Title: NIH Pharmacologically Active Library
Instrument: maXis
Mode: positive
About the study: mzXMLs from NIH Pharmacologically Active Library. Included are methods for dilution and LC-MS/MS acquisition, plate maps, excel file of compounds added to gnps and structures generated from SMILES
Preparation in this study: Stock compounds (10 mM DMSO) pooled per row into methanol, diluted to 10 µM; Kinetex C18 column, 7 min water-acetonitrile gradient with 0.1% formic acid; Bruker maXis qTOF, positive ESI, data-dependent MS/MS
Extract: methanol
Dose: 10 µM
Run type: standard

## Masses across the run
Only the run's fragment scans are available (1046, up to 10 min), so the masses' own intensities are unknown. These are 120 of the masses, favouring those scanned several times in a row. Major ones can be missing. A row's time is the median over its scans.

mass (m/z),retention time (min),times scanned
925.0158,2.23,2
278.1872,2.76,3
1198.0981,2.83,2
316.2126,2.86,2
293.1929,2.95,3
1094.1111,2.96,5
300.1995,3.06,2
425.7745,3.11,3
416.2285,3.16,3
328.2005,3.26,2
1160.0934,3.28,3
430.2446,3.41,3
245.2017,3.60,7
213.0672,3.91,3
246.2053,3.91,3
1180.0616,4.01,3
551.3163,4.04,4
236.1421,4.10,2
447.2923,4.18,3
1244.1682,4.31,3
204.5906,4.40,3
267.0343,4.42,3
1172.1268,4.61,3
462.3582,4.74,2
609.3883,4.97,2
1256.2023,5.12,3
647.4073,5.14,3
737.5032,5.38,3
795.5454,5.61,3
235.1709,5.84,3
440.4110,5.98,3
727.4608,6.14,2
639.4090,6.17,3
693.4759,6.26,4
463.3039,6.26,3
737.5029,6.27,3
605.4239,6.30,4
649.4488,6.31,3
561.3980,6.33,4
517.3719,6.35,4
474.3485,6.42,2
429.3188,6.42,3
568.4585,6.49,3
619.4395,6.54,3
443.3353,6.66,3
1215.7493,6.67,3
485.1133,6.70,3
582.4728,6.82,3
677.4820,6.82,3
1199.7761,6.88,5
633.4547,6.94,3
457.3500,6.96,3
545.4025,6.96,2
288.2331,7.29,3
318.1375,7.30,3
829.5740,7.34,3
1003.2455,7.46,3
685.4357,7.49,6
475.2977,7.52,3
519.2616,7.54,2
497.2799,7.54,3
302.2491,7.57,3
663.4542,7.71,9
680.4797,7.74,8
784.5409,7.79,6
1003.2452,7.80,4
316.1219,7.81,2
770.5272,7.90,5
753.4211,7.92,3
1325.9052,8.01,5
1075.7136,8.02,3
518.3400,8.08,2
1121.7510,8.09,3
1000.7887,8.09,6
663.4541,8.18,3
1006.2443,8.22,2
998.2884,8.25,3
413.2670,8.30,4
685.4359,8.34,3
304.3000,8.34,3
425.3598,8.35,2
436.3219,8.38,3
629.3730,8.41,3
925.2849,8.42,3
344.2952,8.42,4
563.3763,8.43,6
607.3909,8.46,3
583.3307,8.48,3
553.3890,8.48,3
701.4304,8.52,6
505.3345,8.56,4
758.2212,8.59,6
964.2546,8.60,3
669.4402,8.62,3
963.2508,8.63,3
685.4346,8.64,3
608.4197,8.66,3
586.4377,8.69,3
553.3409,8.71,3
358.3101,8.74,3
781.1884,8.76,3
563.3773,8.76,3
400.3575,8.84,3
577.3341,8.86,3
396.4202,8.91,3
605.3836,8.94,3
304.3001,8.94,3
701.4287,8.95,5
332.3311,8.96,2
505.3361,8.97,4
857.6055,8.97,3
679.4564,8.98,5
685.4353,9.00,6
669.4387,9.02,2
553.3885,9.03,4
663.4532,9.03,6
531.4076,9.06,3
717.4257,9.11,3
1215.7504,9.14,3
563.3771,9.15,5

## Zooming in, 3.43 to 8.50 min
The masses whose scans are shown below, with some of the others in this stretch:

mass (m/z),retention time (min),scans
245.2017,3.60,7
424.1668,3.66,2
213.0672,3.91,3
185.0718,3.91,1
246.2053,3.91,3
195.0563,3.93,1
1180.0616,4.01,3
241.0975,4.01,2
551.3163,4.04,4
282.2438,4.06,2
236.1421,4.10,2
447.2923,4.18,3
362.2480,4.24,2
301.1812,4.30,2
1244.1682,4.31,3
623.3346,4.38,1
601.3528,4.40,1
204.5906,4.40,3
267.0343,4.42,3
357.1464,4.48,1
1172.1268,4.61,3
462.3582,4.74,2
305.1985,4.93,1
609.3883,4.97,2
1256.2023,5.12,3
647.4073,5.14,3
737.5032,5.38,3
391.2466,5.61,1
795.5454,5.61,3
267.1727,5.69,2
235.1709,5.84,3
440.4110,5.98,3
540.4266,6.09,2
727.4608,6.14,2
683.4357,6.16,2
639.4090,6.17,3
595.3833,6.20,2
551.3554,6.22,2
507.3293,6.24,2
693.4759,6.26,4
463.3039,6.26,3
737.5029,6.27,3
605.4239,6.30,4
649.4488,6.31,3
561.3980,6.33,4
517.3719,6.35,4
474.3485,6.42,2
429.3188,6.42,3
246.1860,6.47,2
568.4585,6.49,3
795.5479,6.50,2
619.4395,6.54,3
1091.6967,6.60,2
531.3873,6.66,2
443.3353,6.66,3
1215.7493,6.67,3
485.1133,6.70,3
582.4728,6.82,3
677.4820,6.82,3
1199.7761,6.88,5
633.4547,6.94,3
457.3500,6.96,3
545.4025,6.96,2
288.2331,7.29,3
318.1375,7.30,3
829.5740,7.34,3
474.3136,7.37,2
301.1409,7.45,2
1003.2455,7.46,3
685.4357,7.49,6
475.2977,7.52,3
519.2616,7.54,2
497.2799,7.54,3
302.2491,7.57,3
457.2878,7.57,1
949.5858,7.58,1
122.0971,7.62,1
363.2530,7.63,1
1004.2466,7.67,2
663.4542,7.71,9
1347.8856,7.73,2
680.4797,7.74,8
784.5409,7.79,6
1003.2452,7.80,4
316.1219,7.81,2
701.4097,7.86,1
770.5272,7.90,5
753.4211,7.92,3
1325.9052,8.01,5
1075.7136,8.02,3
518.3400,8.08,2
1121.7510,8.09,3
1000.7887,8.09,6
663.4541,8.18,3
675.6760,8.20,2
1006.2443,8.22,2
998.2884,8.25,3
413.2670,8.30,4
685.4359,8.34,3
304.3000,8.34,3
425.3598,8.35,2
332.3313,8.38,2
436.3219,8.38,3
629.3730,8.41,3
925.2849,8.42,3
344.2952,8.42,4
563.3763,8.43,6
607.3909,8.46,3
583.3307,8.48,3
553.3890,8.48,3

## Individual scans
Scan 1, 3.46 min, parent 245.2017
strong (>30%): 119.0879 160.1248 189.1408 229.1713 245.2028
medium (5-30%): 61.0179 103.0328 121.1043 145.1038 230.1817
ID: [M+H]+ of C16H24N2: Xylometazoline, Cc1cc(C(C)(C)C)cc(C)c1CC1=NCCN1. Much of the strong signal is not assigned to this ion.

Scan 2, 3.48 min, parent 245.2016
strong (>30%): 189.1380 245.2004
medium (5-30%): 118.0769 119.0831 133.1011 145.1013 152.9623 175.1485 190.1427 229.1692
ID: Losses from the precursor: C4H8 to 189.1380. Fragment formulas: 189.1380 C12H17N2+, 175.1485 C13H19+. Tentatively Xylometazoline, Cc1cc(C(C)(C)C)cc(C)c1CC1=NCCN1 (C16H24N2, [M+H]+).

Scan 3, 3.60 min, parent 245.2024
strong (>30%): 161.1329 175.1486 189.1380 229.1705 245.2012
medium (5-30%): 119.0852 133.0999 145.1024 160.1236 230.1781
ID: Peaks explained: 229.1705 C15H21N2+, 189.1380 C12H17N2+, 161.1329 C12H17+. [M+H]+ of C16H24N2: Xylometazoline, Cc1cc(C(C)(C)C)cc(C)c1CC1=NCCN1.
Candidates for C16H24N2 [M+H]+, with the chance of each: Xylometazoline, Cc1cc(C(C)(C)C)cc(C)c1CC1=NCCN1 93%; something else 7%

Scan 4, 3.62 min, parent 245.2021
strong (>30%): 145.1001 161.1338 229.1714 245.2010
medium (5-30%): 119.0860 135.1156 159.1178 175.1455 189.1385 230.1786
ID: Losses from the precursor: C4H8 to 189.1385. Fragment formulas: 229.1714 C15H21N2+, 161.1338 C12H17+, 145.1001 C11H13+. Tentatively Xylometazoline, Cc1cc(C(C)(C)C)cc(C)c1CC1=NCCN1 (C16H24N2, [M+H]+).
Candidates for C16H24N2 [M+H]+, with the chance of each: Xylometazoline, Cc1cc(C(C)(C)C)cc(C)c1CC1=NCCN1 61%; something else 39%

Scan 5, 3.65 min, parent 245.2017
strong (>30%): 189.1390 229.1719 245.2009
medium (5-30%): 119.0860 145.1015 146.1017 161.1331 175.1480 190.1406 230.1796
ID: Peaks explained: 229.1719 C15H21N2+, 189.1390 C12H17N2+, 175.1480 C13H19+, 145.1015 C11H13+. [M+H]+ of C16H24N2: Xylometazoline, Cc1cc(C(C)(C)C)cc(C)c1CC1=NCCN1.
Candidates for C16H24N2 [M+H]+, with the chance of each: Xylometazoline, Cc1cc(C(C)(C)C)cc(C)c1CC1=NCCN1 95%; something else 5%

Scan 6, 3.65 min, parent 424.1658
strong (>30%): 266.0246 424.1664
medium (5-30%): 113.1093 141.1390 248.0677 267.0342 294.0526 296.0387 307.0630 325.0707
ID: Likely formula C21H24F3N3OS ([M+H]+, ion C21H25F3N3OS+). A better scan would help confirm this.
Candidates for C21H24F3N3OS [M+H]+, with the chance of each: CN1CCN(CCCN2c3ccccc3S(=O)c3ccc(C(F)(F)F)cc32)CC1 19%; CN1CCN(CCCN2c3ccc(O)cc3Sc3ccc(C(F)(F)F)cc32)CC1 6%; C[N+]1([O-])CCN(CCCN2c3ccccc3Sc3ccc(C(F)(F)F)cc32)CC1 (in silico) 3%; something else 72%

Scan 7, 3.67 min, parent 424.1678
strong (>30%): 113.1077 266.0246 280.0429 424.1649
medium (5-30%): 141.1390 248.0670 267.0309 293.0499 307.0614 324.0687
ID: Likely formula C21H24F3N3OS ([M+H]+, ion C21H25F3N3OS+). Class: Benzothiazines.
Candidates for C21H24F3N3OS [M+H]+, with the chance of each: CN1CCN(CCCN2c3ccccc3S(=O)c3ccc(C(F)(F)F)cc32)CC1 23%; CN1CCN(CCCN2c3ccc(O)cc3Sc3ccc(C(F)(F)F)cc32)CC1 7%; C[N+]1([O-])CCN(CCCN2c3ccccc3Sc3ccc(C(F)(F)F)cc32)CC1 (in silico) 3%; something else 67%

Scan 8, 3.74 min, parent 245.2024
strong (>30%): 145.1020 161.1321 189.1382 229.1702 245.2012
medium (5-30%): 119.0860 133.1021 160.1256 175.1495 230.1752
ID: [M+H]+ of C16H24N2: Xylometazoline, Cc1cc(C(C)(C)C)cc(C)c1CC1=NCCN1. Class: Benzene and substituted derivatives.
Candidates for C16H24N2 [M+H]+, with the chance of each: Xylometazoline, Cc1cc(C(C)(C)C)cc(C)c1CC1=NCCN1 96%; something else 4%

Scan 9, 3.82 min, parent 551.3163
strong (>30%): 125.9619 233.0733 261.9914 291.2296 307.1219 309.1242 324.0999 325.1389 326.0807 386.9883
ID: Ion formula probably C36H40N4Na+. Another ion of the same compound would help confirm this. Much of the strong signal is not assigned to this ion.

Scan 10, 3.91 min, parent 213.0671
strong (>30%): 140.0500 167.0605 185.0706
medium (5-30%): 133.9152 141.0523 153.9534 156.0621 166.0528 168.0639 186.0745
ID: Likely formula C12H8N2O2 ([M+H]+, ion C12H9N2O2+).
Candidates for C12H8N2O2 [M+H]+, with the chance of each: 9H-pyrido[3,4-b]indole-3-carboxylic acid, O=C(O)c1cc2c(cn1)[nH]c1ccccc12 43%; 9H-Pyrido[3,4-b]indole-1-carboxylic acid, O=C(O)c1nccc2c1[nH]c1ccccc12 5%; something else 52%

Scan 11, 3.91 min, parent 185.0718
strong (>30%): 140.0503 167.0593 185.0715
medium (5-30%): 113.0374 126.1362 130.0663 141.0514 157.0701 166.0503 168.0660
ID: Likely formula C11H8N2O ([M+H]+, ion C11H9N2O+).
Candidates for C11H8N2O [M+H]+, with the chance of each: Oc1nccc2c1[nH]c1ccccc12 5%; 2,9-dihydropyrido[3,4-b]indol-3-one, O=c1cc2c(c[nH]1)[nH]c1ccccc12 4%; 2,5-dihydropyrido[4,3-b]indol-1-one, O=c1[nH]ccc2[nH]c3ccccc3c12 3%; something else 88%

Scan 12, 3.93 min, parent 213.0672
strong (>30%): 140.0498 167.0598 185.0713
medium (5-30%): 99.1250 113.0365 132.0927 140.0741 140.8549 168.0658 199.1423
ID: Likely formula C12H8N2O2 ([M+H]+, ion C12H9N2O2+).
Candidates for C12H8N2O2 [M+H]+, with the chance of each: 9H-pyrido[3,4-b]indole-3-carboxylic acid, O=C(O)c1cc2c(cn1)[nH]c1ccccc12 43%; 9H-Pyrido[3,4-b]indole-1-carboxylic acid, O=C(O)c1nccc2c1[nH]c1ccccc12 5%; something else 52%

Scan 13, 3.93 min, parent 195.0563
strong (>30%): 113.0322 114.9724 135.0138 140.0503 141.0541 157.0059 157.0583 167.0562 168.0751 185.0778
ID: The ion is C12H7N2O+. Another ion of the same compound would help confirm this. Much of the strong signal is not assigned to this ion.

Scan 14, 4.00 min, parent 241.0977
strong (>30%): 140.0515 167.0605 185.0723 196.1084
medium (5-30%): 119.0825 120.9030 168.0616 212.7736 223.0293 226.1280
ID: Peaks explained: 185.0723 C11H9N2O+, 167.0605 C11H7N2+. Likely formula C14H12N2O2 ([M+H]+, ion C14H13N2O2+).

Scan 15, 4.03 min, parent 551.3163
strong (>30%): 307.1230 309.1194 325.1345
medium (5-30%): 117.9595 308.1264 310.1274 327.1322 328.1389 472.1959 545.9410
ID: Tentatively mianserin, CN1CCN2c3ccccc3Cc3ccccc3C2C1 or a related isomer (C18H20N2, [2M+Na]+). Another ion of the same compound would help confirm this.

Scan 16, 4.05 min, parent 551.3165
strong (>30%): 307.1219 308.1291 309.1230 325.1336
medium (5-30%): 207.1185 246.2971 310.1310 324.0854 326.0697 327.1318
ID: Tentatively mianserin, CN1CCN2c3ccccc3Cc3ccccc3C2C1 or a related isomer (C18H20N2, [2M+Na]+). Another ion of the same compound would help confirm this.

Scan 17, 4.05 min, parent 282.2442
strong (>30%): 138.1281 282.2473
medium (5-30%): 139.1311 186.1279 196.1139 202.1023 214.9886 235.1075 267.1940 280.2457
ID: Ion formula probably C17H32NO2+.

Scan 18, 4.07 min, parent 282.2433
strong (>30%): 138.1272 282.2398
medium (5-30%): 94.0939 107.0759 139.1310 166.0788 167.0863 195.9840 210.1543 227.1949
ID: The ion is C17H32NO2+.

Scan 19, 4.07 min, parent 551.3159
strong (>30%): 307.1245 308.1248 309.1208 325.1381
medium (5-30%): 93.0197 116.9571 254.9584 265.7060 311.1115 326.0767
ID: Ion formula probably C36H40N4Na+. Another ion of the same compound would help confirm this. Much of the strong signal is not assigned to this ion.

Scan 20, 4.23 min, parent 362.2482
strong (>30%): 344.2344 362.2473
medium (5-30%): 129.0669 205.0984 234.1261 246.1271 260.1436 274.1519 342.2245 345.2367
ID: Losses from the precursor: H2O to 344.2344. Tentatively Butaclamol, CC(C)(C)C1(O)CCN2CC3c4ccccc4CCc4cccc(c43)C2C1 (C25H31NO, [M+H]+).

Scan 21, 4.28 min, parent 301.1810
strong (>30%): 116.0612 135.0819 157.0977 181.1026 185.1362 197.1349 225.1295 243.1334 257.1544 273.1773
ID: Assigned product ions: 257.1544 C17H21O2+, 181.1026 C14H13+, 135.0819 C9H11O+. Ion formula probably C19H25O3+. Much of the strong signal is not assigned to this ion.

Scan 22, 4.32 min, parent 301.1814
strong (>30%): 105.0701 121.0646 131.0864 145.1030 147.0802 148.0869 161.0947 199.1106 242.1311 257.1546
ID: Assigned ions: 257.1546 C17H21O2+, 161.0947 C11H13O+, 147.0802 C10H11O+, 131.0864 C10H11+, 121.0646 C8H9O+, 105.0701 C8H9+. Likely formula C19H24O3 ([M+H]+, ion C19H25O3+). Class: Steroids and steroid derivatives.

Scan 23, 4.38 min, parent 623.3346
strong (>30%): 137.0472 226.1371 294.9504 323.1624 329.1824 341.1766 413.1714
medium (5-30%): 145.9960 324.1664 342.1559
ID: Appears at about the same time as scan 22, and together they fit one molecule, C19H24O3, as [M+H]+ there and [2M+Na]+ here. The ion is then C38H48NaO6+.

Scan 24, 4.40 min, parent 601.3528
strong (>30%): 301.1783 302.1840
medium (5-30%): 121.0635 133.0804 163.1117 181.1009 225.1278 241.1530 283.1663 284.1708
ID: Ion formula probably C38H49O6+. Another ion of the same compound would help confirm this.

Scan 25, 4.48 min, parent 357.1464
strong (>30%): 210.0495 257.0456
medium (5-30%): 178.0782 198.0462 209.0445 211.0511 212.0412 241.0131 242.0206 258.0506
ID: Fragment formulas: 257.0456 C15H13S2+, 241.0131 C14H9S2+, 209.0445 C11H13S2+. [M+H]+ of C20H24N2S2: Methiothepin, CSc1ccc2c(c1)C(N1CCN(C)CC1)Cc1ccccc1S2. Class: Benzothiazepines.
Candidates for C20H24N2S2 [M+H]+, with the chance of each: Methiothepin, CSc1ccc2c(c1)C(N1CCN(C)CC1)Cc1ccccc1S2 94%; something else 6%

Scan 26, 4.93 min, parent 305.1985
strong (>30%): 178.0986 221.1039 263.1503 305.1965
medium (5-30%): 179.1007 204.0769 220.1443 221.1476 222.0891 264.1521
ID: Peaks explained: 263.1503 C13H19N4O2+, 221.1039 C10H13N4O2+, 220.1443 C12H18N3O+, 204.0769 C10H10N3O2+. Likely formula C16H24N4O2 ([M+H]+, ion C16H25N4O2+).
Candidates for C16H24N4O2 [M+H]+, with the chance of each: 8-Cyclopentyl-1,3-dipropylxanthine, CCCn1c(=O)c2nc(C3CCCC3)[nH]c2n(CCC)c1=O 33%; something else 67%

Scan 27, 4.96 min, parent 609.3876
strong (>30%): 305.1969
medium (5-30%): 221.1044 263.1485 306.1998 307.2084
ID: Appears at about the same time as scan 26, and together they fit one molecule, C16H24N4O2, as [M+H]+ there and [2M+H]+ here. That would make the ion C32H49N8O4+.

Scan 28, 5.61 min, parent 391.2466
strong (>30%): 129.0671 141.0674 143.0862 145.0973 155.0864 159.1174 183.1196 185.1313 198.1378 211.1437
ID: Fragments: 185.1313 C14H17+, 159.1174 C12H15+, 143.0862 C11H11+. Tentatively Mevastatin, CCC(C)C(=O)OC1CCC=C2C=CC(C)C(CCC3CC(O)CC(=O)O3)C21 (C23H34O5, [M+H]+). Much of the strong signal is not assigned to this ion.

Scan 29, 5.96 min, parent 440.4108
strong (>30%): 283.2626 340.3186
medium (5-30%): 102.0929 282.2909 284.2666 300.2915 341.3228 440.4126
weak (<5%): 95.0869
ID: Assigned ions: 340.3186 C21H42NO2+, 300.2915 C18H38NO2+, 283.2626 C18H35O2+, 102.0929 C5H12NO+, 95.0869 C7H11+. Likely formula C27H53NO3 ([M+H]+, ion C27H54NO3+). Class: Fatty Acyls.
Candidates for C27H53NO3 [M+H]+, with the chance of each: CCCCCCCCCCCCCCCC(=O)OCCN1C(C)(C)CC(O)CC1(C)C (in silico) 21%; something else 79%

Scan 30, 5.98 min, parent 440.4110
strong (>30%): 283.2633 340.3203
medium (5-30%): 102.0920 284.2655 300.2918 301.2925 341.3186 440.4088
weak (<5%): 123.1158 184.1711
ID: Likely formula C27H53NO3 ([M+H]+, ion C27H54NO3+). Class: Fatty Acyls.
Candidates for C27H53NO3 [M+H]+, with the chance of each: CCCCCCCCCCCCCCCC(=O)OCCN1C(C)(C)CC(O)CC1(C)C (in silico) 21%; something else 79%

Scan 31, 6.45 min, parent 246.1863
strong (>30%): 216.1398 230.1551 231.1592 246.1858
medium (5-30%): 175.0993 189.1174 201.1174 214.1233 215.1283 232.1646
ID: Likely formula C16H23NO ([M+H]+, ion C16H24NO+).
Candidates for C16H23NO [M+H]+, with the chance of each: 5,7-ditert-butyl-2-methyl-1,3-benzoxazole, Cc1nc2cc(C(C)(C)C)cc(C(C)(C)C)c2o1 33%; 6,8-ditert-butyl-2H-pyrano[2,3-c]pyridine, CC(C)(C)c1cc2c(c(C(C)(C)C)n1)OCC=C2 4%; something else 63%

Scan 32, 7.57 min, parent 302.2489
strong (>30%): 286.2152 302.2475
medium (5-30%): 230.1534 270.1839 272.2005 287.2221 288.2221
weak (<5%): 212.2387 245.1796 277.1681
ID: Assigned ions: 286.2152 C19H28NO+, 272.2005 C18H26NO+. Ion formula probably C20H32NO+.

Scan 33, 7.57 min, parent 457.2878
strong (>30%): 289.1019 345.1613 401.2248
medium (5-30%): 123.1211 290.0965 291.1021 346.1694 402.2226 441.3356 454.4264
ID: The ion is C28H42O3P+. Another ion of the same compound would help confirm this.

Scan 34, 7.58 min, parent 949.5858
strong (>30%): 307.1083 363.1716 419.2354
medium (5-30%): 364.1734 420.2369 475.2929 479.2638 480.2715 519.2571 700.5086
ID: Likely formula C28H43O4P ([2M+H]+, ion C56H87O8P2+). Class: Organic phosphoric acids and derivatives. Another ion of the same compound would help confirm this.

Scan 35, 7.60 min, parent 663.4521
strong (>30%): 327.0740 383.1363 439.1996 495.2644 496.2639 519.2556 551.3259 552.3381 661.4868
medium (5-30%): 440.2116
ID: Peaks explained: 551.3259 C34H48O4P+, 495.2644 C30H40O4P+, 439.1996 C26H32O4P+, 383.1363 C22H24O4P+, 327.0740 C18H16O4P+. Tentatively Tris(2,4-di-tert-butylphenyl)phosphate, CC(C)(C)c1ccc(OP(=O)(Oc2ccc(C(C)(C)C)cc2C(C)(C)C)Oc2ccc(C(C)(C)C)cc2C(C)(C)C)c(C(C)(C)C)c1 or a related isomer (C42H63O4P, [M+H]+).
Candidates for C42H63O4P [M+H]+, with the chance of each: Tris(2,4-di-tert-butylphenyl)phosphate, CC(C)(C)c1ccc(OP(=O)(Oc2ccc(C(C)(C)C)cc2C(C)(C)C)Oc2ccc(C(C)(C)C)cc2C(C)(C)C)c(C(C)(C)C)c1 43%; tris(2,6-ditert-butylphenyl) phosphate, CC(C)(C)c1cccc(C(C)(C)C)c1OP(=O)(Oc1c(C(C)(C)C)cccc1C(C)(C)C)Oc1c(C(C)(C)C)cccc1C(C)(C)C 3%; something else 54%

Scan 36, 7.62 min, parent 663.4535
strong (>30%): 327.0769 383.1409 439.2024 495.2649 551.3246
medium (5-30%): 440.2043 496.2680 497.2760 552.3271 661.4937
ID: The ion is C42H64O4P+.
Candidates for C42H63O4P [M+H]+, with the chance of each: Tris(2,4-di-tert-butylphenyl)phosphate, CC(C)(C)c1ccc(OP(=O)(Oc2ccc(C(C)(C)C)cc2C(C)(C)C)Oc2ccc(C(C)(C)C)cc2C(C)(C)C)c(C(C)(C)C)c1 15%; something else 85%

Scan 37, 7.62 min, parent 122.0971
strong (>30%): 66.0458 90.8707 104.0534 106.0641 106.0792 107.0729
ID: Tentatively N,N-Dimethylaniline, CN(C)c1ccccc1 (C8H11N, [M+H]+).
Candidates for C8H11N [M+H]+, with the chance of each: N,N-Dimethylaniline, CN(C)c1ccccc1 53%; 3,5-Xylidine, Cc1cc(C)cc(N)c1 5%; 2,4,6-Trimethylpyridine, Cc1cc(C)nc(C)c1 4%; something else 38%

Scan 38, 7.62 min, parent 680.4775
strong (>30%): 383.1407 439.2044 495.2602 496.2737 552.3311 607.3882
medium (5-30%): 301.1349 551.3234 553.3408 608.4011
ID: Elutes with scan 35, and together they fit one molecule, C42H63O4P, as [M+H]+ there and [M+NH4]+ here. Likely Tris(2,4-di-tert-butylphenyl)phosphate, CC(C)(C)c1ccc(OP(=O)(Oc2ccc(C(C)(C)C)cc2C(C)(C)C)Oc2ccc(C(C)(C)C)cc2C(C)(C)C)c(C(C)(C)C)c1 (C42H63O4P, [M+NH4]+). A better scan would help confirm this.
Candidates for C42H63O4P [M+NH4]+, with the chance of each: Tris(2,4-di-tert-butylphenyl)phosphate, CC(C)(C)c1ccc(OP(=O)(Oc2ccc(C(C)(C)C)cc2C(C)(C)C)Oc2ccc(C(C)(C)C)cc2C(C)(C)C)c(C(C)(C)C)c1 72%; something else 28%

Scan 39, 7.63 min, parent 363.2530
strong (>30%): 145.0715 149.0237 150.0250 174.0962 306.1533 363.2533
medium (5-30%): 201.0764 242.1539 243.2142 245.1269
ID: Ion formula probably C22H35O4+. A better scan would help confirm this. Much of the strong signal is not assigned to this ion.

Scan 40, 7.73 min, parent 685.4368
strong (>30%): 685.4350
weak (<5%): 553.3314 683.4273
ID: The ion is C42H63NaO4P+. Another ion of the same compound would help confirm this.

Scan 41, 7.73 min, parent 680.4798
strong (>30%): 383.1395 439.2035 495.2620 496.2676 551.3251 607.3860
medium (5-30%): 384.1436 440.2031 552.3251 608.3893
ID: Comes out with scan 35, and together they fit one molecule, C42H63O4P, as [M+H]+ there and [M+NH4]+ here. The ion is then C42H67NO4P+.

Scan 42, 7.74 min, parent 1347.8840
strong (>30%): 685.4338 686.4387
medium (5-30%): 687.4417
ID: Appears at about the same time as scan 38, and the two masses fit one molecule, C42H63O4P, as [M+NH4]+ there and [2M+Na]+ here. The ion is then C84H126NaO8P2+.

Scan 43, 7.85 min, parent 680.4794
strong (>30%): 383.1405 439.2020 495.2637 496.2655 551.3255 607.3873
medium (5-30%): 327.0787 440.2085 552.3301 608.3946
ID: This mass peaks at the same time as that of scan 35, and the two masses fit one molecule, C42H63O4P, as [M+H]+ there and [M+NH4]+ here. So this ion is probably C42H67NO4P+.

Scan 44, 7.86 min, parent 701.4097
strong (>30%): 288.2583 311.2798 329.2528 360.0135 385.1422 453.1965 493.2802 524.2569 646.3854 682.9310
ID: The ion is C42H63KO4P+. Another ion of the same compound would help confirm this.

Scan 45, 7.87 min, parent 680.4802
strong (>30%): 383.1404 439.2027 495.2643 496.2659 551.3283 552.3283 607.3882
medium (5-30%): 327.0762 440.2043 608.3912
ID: This mass peaks at the same time as that of scan 35, and the two masses fit one molecule, C42H63O4P, as [M+H]+ there and [M+NH4]+ here. That would make the ion C42H67NO4P+.

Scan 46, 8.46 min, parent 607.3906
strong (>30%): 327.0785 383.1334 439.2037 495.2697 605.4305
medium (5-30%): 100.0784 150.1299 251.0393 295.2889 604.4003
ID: Ion formula probably C38H56O4P+. Much of the strong signal is not assigned to this ion.

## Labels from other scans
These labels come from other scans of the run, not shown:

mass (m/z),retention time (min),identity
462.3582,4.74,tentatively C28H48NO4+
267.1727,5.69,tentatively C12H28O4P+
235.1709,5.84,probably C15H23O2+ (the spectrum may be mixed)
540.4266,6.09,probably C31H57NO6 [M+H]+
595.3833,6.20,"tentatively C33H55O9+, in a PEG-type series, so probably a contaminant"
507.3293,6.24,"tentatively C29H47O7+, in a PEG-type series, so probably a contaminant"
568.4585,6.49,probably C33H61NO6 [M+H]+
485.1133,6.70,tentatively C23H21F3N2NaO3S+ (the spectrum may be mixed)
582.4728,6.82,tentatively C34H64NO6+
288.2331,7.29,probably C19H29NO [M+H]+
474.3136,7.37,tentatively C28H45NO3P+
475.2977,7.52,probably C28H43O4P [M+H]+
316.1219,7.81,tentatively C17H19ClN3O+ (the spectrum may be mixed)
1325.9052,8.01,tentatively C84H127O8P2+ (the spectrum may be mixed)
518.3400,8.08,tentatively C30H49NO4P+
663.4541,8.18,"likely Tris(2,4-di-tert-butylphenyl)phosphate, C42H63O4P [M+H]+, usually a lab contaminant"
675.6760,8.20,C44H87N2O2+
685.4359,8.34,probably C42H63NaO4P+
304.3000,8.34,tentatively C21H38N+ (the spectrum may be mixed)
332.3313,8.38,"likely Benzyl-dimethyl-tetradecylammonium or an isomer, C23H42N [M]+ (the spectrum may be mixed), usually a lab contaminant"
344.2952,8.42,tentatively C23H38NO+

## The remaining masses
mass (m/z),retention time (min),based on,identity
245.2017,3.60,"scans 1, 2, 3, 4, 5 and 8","likely Xylometazoline, C16H24N2 [M+H]+ (the spectrum may be mixed)"
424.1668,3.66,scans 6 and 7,probably C21H24F3N3OS [M+H]+
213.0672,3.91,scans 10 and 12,probably C12H8N2O2 [M+H]+
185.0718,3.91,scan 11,probably C11H8N2O [M+H]+
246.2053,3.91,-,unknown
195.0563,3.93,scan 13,probably C12H7N2O+ (the spectrum may be mixed)
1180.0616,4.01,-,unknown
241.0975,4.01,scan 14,probably C14H12N2O2 [M+H]+
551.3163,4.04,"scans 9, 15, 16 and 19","tentatively mianserin or an isomer, C18H20N2 [2M+Na]+"
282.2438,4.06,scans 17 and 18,tentatively C17H32NO2+
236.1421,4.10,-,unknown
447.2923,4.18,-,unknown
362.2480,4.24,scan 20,"tentatively Butaclamol, C25H31NO [M+H]+"
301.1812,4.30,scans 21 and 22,probably C19H24O3 [M+H]+
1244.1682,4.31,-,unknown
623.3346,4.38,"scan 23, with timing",probably [2M+Na]+ of the molecule that gives 301.1812 (C19H24O3)
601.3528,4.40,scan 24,tentatively C38H49O6+
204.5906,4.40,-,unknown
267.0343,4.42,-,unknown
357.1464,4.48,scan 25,"Methiothepin, C20H24N2S2 [M+H]+"
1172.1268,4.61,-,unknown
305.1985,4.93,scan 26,probably C16H24N4O2 [M+H]+
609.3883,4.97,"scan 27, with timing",probably [2M+H]+ of the molecule that gives 305.1985 (C16H24N4O2)
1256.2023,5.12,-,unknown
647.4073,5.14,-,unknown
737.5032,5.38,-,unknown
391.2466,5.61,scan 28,"tentatively Mevastatin, C23H34O5 [M+H]+ (the spectrum may be mixed)"
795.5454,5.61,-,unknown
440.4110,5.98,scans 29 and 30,probably C27H53NO3 [M+H]+
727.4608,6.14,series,"probably an ethoxylated polymer, in a series with steps of C2H4O"
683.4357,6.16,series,"probably an ethoxylated polymer, in a series with steps of C2H4O"
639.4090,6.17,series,"probably an ethoxylated polymer, in a series with steps of C2H4O"
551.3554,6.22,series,"probably an ethoxylated polymer, in a series with steps of C2H4O"
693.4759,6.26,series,"probably an ethoxylated polymer, in a series with steps of C2H4O"
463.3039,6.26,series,"probably an ethoxylated polymer, in a series with steps of C2H4O"
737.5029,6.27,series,"probably an ethoxylated polymer, in a series with steps of C2H4O"
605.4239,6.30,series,"probably an ethoxylated polymer, in a series with steps of C2H4O"
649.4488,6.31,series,"probably an ethoxylated polymer, in a series with steps of C2H4O"
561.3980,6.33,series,"probably an ethoxylated polymer, in a series with steps of C2H4O"
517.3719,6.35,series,"probably an ethoxylated polymer, in a series with steps of C2H4O"
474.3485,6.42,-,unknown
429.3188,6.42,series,"probably an ethoxylated polymer, in a series with steps of C2H4O"
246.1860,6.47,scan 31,probably C16H23NO [M+H]+
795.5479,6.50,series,"probably an ethoxylated polymer, in a series with steps of C2H4O"
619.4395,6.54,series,"probably an ethoxylated polymer, in a series with steps of C2H4O"
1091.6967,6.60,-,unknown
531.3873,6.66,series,"probably an ethoxylated polymer, in a series with steps of C2H4O"
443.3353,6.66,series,"probably an ethoxylated polymer, in a series with steps of C2H4O"
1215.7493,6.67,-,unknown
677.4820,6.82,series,"probably an ethoxylated polymer, in a series with steps of C2H4O"
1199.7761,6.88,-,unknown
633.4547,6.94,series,"probably an ethoxylated polymer, in a series with steps of C2H4O"
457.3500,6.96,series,"probably an ethoxylated polymer, in a series with steps of C2H4O"
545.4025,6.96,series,"probably an ethoxylated polymer, in a series with steps of C2H4O"
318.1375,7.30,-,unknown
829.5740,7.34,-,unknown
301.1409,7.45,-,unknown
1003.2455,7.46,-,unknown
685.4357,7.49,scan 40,probably C42H63NaO4P+
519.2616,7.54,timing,probably [M+2Na-H]+ of the molecule that gives 475.2977 (C28H43O4P)
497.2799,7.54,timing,probably [M+Na]+ of the molecule that gives 475.2977 (C28H43O4P)
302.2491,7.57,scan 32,tentatively C20H32NO+
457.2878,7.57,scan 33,probably C28H42O3P+
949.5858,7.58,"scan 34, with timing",probably [2M+H]+ of the molecule that gives 475.2977 (C28H43O4P)
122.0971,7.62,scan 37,"tentatively N,N-Dimethylaniline, C8H11N [M+H]+, usually a lab contaminant"
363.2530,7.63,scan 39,tentatively C22H35O4+ (the spectrum may be mixed)
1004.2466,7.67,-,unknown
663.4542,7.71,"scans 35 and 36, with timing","probably [M+H]+ of the molecule that gives 680.4797 (likely Tris(2,4-di-tert-butylphenyl)phosphate), usually a lab contaminant"
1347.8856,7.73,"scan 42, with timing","probably [2M+Na]+ of the molecule that gives 680.4797 (likely Tris(2,4-di-tert-butylphenyl)phosphate), usually a lab contaminant"
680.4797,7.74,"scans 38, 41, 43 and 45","likely Tris(2,4-di-tert-butylphenyl)phosphate, C42H63O4P [M+NH4]+, usually a lab contaminant"
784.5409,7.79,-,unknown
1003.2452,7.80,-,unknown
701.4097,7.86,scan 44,probably C42H63KO4P+
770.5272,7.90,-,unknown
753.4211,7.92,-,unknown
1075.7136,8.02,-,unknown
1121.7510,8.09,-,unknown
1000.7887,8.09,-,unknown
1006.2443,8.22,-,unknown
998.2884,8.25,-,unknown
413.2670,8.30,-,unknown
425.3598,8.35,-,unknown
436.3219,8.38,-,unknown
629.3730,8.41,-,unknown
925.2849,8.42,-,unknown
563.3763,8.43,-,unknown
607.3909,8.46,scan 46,tentatively C38H56O4P+ (the spectrum may be mixed)
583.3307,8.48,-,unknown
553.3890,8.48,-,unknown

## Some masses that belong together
- At 4.30 min, 2 masses probably come from one molecule, C19H24O3: 301.1812 [M+H]+ and 623.3346 [2M+Na]+.
- At 4.93 min, 2 masses probably come from one molecule, C16H24N4O2: 305.1985 [M+H]+ and 609.3883 [2M+H]+.
- At 7.52 min, 4 masses probably come from one molecule, C28H43O4P: 475.2977 [M+H]+, 497.2799 [M+Na]+, 519.2616 [M+2Na-H]+ and 949.5858 [2M+H]+.
- At 7.74 min, 3 masses probably come from one molecule, likely Tris(2,4-di-tert-butylphenyl)phosphate (C42H63O4P), usually a lab contaminant: 680.4797 [M+NH4]+, 663.4542 [M+H]+ and 1347.8856 [2M+Na]+.